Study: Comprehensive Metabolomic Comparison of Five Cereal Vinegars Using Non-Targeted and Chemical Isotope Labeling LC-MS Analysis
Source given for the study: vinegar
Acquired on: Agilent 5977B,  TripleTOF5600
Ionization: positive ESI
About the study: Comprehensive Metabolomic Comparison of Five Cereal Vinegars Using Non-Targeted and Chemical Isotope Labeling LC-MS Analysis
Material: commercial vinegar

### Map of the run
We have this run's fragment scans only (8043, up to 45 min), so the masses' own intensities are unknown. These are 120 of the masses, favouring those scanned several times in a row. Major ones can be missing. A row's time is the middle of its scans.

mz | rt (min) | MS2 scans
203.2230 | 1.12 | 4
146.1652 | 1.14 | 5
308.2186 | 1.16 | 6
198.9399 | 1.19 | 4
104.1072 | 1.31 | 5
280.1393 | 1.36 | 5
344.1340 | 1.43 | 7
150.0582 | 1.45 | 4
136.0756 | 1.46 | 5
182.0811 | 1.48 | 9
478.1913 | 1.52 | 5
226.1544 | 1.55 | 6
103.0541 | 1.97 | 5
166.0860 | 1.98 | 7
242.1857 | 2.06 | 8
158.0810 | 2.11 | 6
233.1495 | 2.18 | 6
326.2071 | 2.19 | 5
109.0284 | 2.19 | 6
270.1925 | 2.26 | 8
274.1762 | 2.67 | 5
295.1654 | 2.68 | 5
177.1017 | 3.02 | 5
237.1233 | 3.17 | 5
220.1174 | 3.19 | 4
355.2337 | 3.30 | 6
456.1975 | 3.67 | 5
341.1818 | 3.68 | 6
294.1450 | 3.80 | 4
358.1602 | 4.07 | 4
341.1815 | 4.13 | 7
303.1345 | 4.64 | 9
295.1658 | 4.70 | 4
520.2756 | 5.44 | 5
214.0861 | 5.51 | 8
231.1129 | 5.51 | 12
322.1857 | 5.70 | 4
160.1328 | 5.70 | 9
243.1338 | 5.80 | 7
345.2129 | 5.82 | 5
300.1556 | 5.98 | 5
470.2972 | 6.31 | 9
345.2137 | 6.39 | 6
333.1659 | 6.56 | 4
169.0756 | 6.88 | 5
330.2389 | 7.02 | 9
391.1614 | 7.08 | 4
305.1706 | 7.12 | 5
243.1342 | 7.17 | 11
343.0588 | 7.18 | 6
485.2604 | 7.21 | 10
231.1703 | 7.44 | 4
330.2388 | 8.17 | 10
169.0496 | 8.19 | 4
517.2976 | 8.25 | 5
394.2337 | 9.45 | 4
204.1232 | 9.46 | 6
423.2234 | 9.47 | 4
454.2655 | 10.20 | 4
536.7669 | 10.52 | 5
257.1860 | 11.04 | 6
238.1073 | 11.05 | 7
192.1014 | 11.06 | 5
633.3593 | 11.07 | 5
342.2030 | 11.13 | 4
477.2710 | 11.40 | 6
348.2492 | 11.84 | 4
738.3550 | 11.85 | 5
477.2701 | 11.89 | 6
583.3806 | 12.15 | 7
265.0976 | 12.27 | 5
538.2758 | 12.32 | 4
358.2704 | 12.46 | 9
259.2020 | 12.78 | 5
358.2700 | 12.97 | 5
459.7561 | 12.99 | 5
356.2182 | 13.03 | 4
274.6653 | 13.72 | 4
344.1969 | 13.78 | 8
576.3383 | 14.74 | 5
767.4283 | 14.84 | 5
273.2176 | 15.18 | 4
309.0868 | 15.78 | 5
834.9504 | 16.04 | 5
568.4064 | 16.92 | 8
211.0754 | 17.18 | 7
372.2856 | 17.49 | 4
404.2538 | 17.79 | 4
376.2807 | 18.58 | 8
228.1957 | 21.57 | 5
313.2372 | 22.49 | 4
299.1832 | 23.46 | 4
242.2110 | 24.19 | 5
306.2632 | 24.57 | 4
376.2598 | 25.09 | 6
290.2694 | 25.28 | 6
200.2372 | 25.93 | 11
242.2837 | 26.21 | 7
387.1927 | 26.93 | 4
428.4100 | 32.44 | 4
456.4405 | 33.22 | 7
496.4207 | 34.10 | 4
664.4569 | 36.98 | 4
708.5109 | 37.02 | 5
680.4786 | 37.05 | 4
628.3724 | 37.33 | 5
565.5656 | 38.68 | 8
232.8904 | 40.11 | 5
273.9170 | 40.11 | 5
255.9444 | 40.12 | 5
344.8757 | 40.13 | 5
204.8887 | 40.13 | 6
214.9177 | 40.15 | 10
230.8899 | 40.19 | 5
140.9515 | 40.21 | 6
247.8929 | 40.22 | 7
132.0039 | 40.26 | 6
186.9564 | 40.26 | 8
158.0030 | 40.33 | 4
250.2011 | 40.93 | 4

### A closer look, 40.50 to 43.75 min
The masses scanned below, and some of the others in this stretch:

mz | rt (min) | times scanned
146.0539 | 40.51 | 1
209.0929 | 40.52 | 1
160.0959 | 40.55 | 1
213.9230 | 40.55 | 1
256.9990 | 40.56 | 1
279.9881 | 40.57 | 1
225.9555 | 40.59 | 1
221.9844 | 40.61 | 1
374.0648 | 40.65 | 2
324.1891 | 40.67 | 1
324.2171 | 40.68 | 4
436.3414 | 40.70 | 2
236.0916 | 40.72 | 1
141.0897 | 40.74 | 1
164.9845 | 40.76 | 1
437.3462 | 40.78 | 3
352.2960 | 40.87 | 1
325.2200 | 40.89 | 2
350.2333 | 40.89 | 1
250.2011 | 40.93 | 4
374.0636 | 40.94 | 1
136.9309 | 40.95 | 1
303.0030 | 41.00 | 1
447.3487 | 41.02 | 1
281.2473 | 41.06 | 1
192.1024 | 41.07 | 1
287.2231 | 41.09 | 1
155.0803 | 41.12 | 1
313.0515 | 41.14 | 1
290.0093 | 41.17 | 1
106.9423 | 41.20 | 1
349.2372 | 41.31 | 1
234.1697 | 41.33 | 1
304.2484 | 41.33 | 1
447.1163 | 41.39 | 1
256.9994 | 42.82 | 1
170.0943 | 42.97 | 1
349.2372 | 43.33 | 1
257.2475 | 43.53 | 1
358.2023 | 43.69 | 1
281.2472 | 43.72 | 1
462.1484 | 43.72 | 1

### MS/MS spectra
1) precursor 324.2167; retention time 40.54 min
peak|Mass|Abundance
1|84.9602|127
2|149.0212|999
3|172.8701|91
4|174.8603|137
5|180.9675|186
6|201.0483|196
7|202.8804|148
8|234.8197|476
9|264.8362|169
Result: Best ion formula, uncertain: C18H30NO4+. Some main peaks are unassigned, so the spectrum may be mixed.

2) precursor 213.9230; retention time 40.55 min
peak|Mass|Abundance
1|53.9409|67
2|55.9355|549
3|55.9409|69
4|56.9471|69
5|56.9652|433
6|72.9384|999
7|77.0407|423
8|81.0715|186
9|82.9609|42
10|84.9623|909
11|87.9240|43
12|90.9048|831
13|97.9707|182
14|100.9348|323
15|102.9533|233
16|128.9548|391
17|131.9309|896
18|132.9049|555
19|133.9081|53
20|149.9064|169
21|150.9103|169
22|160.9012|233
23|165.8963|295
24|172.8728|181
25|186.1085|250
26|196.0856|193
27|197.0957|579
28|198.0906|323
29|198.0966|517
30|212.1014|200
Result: Likely inorganic or metal-containing ion.

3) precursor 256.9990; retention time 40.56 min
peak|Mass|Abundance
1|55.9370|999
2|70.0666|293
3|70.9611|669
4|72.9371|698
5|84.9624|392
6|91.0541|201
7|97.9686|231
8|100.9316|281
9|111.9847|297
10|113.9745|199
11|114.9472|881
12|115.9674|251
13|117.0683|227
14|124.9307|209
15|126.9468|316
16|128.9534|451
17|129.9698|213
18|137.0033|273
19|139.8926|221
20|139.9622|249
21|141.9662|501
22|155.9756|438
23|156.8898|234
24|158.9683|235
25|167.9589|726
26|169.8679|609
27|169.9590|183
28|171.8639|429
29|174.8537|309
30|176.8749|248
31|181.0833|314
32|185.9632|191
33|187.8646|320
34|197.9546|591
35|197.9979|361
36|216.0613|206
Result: Likely inorganic or metal-containing ion.

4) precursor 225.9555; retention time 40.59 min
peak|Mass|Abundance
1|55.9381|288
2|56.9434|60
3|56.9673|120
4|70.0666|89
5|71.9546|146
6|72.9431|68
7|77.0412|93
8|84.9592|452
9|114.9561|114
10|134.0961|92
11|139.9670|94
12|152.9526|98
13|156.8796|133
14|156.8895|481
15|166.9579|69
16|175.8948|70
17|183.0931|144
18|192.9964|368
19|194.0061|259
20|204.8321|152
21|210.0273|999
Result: Likely inorganic or metal-containing ion.

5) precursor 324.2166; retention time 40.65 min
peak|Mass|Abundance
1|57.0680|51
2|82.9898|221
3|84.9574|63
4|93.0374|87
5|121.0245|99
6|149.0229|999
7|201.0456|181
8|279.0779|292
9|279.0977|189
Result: Ion C18H30NO4+, likely [M+NH4]+ of C18H26O4; structure open. Likely class: Benzene and substituted derivatives.
Peak assignments:
- 149.0229: C8H5O3+

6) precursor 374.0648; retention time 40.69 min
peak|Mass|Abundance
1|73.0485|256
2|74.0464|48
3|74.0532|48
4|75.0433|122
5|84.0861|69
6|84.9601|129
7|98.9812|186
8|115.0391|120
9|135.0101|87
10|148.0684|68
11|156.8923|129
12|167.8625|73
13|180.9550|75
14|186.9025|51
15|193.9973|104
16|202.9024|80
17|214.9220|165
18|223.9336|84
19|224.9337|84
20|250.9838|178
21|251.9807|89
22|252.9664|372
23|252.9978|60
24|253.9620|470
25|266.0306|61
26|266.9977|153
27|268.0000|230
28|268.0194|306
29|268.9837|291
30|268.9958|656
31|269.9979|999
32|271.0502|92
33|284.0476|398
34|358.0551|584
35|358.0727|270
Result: Small ions: 115.0391 C5H7O3+, 75.0433 C3H7O2+.

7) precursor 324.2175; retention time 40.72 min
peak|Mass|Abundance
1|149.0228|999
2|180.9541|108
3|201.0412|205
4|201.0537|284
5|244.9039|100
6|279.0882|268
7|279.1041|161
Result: Best ion formula, uncertain: C18H30NO4+. This scan alone may not settle the call.

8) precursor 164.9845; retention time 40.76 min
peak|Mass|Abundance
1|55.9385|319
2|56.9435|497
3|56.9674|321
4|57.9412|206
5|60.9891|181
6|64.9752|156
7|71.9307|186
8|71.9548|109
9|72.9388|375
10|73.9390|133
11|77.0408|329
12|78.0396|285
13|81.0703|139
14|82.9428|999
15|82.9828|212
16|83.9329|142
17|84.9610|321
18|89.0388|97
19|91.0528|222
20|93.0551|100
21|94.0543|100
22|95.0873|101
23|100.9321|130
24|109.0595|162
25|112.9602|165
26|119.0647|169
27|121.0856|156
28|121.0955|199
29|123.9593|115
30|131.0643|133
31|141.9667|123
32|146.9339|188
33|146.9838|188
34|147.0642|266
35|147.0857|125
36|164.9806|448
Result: No annotation.

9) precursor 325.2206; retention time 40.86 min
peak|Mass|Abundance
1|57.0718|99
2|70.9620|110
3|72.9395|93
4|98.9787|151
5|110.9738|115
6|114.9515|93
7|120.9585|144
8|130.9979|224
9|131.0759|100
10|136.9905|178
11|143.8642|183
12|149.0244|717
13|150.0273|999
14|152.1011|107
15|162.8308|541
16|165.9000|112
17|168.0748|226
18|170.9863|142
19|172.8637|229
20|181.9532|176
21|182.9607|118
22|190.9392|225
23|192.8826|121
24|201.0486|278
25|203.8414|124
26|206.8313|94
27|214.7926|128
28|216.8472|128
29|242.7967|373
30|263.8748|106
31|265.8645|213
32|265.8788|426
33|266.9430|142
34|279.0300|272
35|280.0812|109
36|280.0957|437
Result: Best ion formula, uncertain: C18H30NO4+. The selected precursor is its M+1 isotope peak.

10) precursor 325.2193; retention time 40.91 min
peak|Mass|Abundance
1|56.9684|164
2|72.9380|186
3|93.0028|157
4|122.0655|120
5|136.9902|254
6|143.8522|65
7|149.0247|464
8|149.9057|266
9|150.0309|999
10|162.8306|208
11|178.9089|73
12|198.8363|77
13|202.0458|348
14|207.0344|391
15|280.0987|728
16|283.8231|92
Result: Best ion formula, uncertain: C18H30NO4+. The selected precursor is its M+1 isotope peak.

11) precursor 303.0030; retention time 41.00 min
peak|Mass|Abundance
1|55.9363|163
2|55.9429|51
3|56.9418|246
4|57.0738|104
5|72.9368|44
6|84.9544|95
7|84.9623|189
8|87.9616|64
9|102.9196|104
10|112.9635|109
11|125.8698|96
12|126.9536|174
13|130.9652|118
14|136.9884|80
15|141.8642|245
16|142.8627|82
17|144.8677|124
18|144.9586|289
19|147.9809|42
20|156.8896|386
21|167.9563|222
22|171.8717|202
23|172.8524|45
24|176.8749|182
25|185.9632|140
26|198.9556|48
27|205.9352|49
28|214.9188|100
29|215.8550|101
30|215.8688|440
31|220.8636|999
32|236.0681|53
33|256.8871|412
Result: Likely inorganic or metal-containing ion.

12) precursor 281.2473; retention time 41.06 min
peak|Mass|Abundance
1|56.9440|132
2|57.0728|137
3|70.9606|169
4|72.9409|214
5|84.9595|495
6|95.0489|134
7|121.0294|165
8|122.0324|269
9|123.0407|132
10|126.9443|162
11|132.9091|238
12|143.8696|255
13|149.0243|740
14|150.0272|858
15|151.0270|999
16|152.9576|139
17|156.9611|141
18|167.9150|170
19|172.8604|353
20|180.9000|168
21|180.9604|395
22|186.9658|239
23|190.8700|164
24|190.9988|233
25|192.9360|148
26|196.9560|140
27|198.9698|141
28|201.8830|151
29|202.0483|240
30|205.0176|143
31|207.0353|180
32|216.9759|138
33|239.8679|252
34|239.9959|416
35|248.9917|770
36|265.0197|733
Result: Best ion formula, uncertain: C18H33O2+. Some main peaks are unassigned, so the spectrum may be mixed.

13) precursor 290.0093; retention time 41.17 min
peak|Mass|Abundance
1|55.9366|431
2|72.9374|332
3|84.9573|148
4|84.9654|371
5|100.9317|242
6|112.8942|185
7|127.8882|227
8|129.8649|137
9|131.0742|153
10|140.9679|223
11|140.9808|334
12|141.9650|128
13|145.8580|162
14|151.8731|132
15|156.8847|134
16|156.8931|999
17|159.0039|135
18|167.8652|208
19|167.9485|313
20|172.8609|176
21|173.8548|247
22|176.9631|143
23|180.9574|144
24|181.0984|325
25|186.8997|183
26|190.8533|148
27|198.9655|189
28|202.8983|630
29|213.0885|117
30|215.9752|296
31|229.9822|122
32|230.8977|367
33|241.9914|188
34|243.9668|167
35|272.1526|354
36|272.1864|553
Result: Likely inorganic or metal-containing ion.

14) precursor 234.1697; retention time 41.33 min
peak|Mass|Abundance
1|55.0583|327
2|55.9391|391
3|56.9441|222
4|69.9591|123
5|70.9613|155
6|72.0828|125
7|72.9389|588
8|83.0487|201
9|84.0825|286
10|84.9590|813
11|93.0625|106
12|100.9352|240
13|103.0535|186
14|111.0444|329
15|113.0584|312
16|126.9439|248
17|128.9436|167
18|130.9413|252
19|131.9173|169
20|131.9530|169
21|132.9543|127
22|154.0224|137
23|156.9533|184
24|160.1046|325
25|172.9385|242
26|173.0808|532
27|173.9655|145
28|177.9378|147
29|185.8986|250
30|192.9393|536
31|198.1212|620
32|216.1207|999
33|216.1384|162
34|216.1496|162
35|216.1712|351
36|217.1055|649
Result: Best ion formula, uncertain: C11H24NO4+. Some main peaks are unassigned, so the spectrum may be mixed.

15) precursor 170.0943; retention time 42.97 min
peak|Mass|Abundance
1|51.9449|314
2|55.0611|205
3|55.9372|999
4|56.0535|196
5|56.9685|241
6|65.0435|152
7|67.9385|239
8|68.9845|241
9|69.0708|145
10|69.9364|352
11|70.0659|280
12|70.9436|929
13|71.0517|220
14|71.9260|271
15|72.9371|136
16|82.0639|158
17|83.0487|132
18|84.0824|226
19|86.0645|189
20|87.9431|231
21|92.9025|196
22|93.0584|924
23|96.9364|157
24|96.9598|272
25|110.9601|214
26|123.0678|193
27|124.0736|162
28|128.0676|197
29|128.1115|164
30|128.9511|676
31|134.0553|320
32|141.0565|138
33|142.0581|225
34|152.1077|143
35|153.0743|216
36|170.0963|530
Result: Small ions: 70.0659 C4H8N+, 69.0708 C5H9+.

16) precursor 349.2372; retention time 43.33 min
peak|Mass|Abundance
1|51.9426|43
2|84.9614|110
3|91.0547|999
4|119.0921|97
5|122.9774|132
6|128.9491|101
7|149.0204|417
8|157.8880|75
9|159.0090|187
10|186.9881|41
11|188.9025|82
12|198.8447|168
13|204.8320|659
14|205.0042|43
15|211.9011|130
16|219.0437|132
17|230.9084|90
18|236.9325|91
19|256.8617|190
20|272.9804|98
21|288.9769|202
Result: Ion C21H33O4+, likely [M+H]+ of C21H32O4; structure open. Some main peaks are unassigned, so the spectrum may be mixed.

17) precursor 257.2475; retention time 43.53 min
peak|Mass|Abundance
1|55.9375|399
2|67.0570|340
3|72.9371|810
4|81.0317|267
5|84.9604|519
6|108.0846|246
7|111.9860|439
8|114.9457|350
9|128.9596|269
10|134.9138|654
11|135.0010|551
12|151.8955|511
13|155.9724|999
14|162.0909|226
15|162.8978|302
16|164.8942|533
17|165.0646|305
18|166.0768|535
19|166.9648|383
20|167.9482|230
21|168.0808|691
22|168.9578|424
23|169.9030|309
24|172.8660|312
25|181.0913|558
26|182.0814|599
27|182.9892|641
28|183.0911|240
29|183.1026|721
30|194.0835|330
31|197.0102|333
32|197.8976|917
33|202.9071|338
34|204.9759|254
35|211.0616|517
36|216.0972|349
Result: Best ion formula, uncertain: C16H33O2+. Some main peaks are unassigned, so the spectrum may be mixed.

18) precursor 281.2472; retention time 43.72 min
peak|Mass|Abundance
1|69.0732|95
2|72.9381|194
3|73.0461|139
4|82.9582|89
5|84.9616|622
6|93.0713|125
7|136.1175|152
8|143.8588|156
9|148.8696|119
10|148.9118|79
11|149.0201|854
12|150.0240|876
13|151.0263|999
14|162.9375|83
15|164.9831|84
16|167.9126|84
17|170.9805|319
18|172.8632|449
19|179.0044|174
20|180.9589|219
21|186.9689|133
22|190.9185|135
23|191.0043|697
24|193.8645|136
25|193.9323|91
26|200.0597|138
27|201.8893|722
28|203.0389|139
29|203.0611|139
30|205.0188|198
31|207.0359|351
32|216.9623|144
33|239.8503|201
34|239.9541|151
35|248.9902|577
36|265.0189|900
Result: Best ion formula, uncertain: C18H33O2+. Some main peaks are unassigned, so the spectrum may be mixed.

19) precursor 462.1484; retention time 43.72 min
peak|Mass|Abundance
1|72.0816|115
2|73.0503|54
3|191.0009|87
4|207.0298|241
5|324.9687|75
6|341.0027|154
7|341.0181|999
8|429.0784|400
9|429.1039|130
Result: Likely siloxane background ion.

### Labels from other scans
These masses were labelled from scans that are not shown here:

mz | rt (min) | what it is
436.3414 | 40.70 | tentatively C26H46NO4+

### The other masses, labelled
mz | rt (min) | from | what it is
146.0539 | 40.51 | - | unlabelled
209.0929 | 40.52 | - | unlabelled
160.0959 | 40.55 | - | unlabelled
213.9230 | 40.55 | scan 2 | probably an inorganic or metal-containing ion
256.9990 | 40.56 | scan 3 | probably an inorganic or metal-containing ion
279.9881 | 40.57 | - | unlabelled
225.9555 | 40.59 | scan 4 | probably an inorganic or metal-containing ion
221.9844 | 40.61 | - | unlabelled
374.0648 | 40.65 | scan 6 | unlabelled
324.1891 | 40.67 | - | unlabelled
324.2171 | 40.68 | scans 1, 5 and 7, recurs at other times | probably C18H26O4 [M+NH4]+ (perhaps background, or a peak's tail)
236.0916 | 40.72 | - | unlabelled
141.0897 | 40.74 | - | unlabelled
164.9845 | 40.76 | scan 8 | unlabelled
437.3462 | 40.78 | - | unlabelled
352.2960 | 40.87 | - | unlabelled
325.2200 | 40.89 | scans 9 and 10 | perhaps an isotope peak of C18H30NO4+
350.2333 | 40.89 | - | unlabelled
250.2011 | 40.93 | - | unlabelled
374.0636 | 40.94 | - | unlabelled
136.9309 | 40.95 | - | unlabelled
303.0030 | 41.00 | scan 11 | probably an inorganic or metal-containing ion
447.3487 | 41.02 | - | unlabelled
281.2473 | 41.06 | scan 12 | tentatively C18H33O2+ (the spectrum may be mixed)
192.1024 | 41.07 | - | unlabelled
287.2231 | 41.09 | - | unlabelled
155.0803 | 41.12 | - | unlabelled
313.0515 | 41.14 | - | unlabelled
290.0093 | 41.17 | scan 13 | probably an inorganic or metal-containing ion
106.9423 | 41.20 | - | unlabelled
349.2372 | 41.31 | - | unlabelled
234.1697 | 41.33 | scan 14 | tentatively C11H24NO4+ (the spectrum may be mixed)
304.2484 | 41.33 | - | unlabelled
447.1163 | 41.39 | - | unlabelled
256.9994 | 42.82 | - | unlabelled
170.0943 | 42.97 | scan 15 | unlabelled
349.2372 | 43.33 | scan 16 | probably C21H32O4 [M+H]+ (the spectrum may be mixed)
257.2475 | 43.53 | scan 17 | tentatively C16H33O2+ (the spectrum may be mixed)
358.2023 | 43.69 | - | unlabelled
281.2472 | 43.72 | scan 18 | tentatively C18H33O2+ (the spectrum may be mixed)
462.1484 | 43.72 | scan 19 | probably a siloxane background ion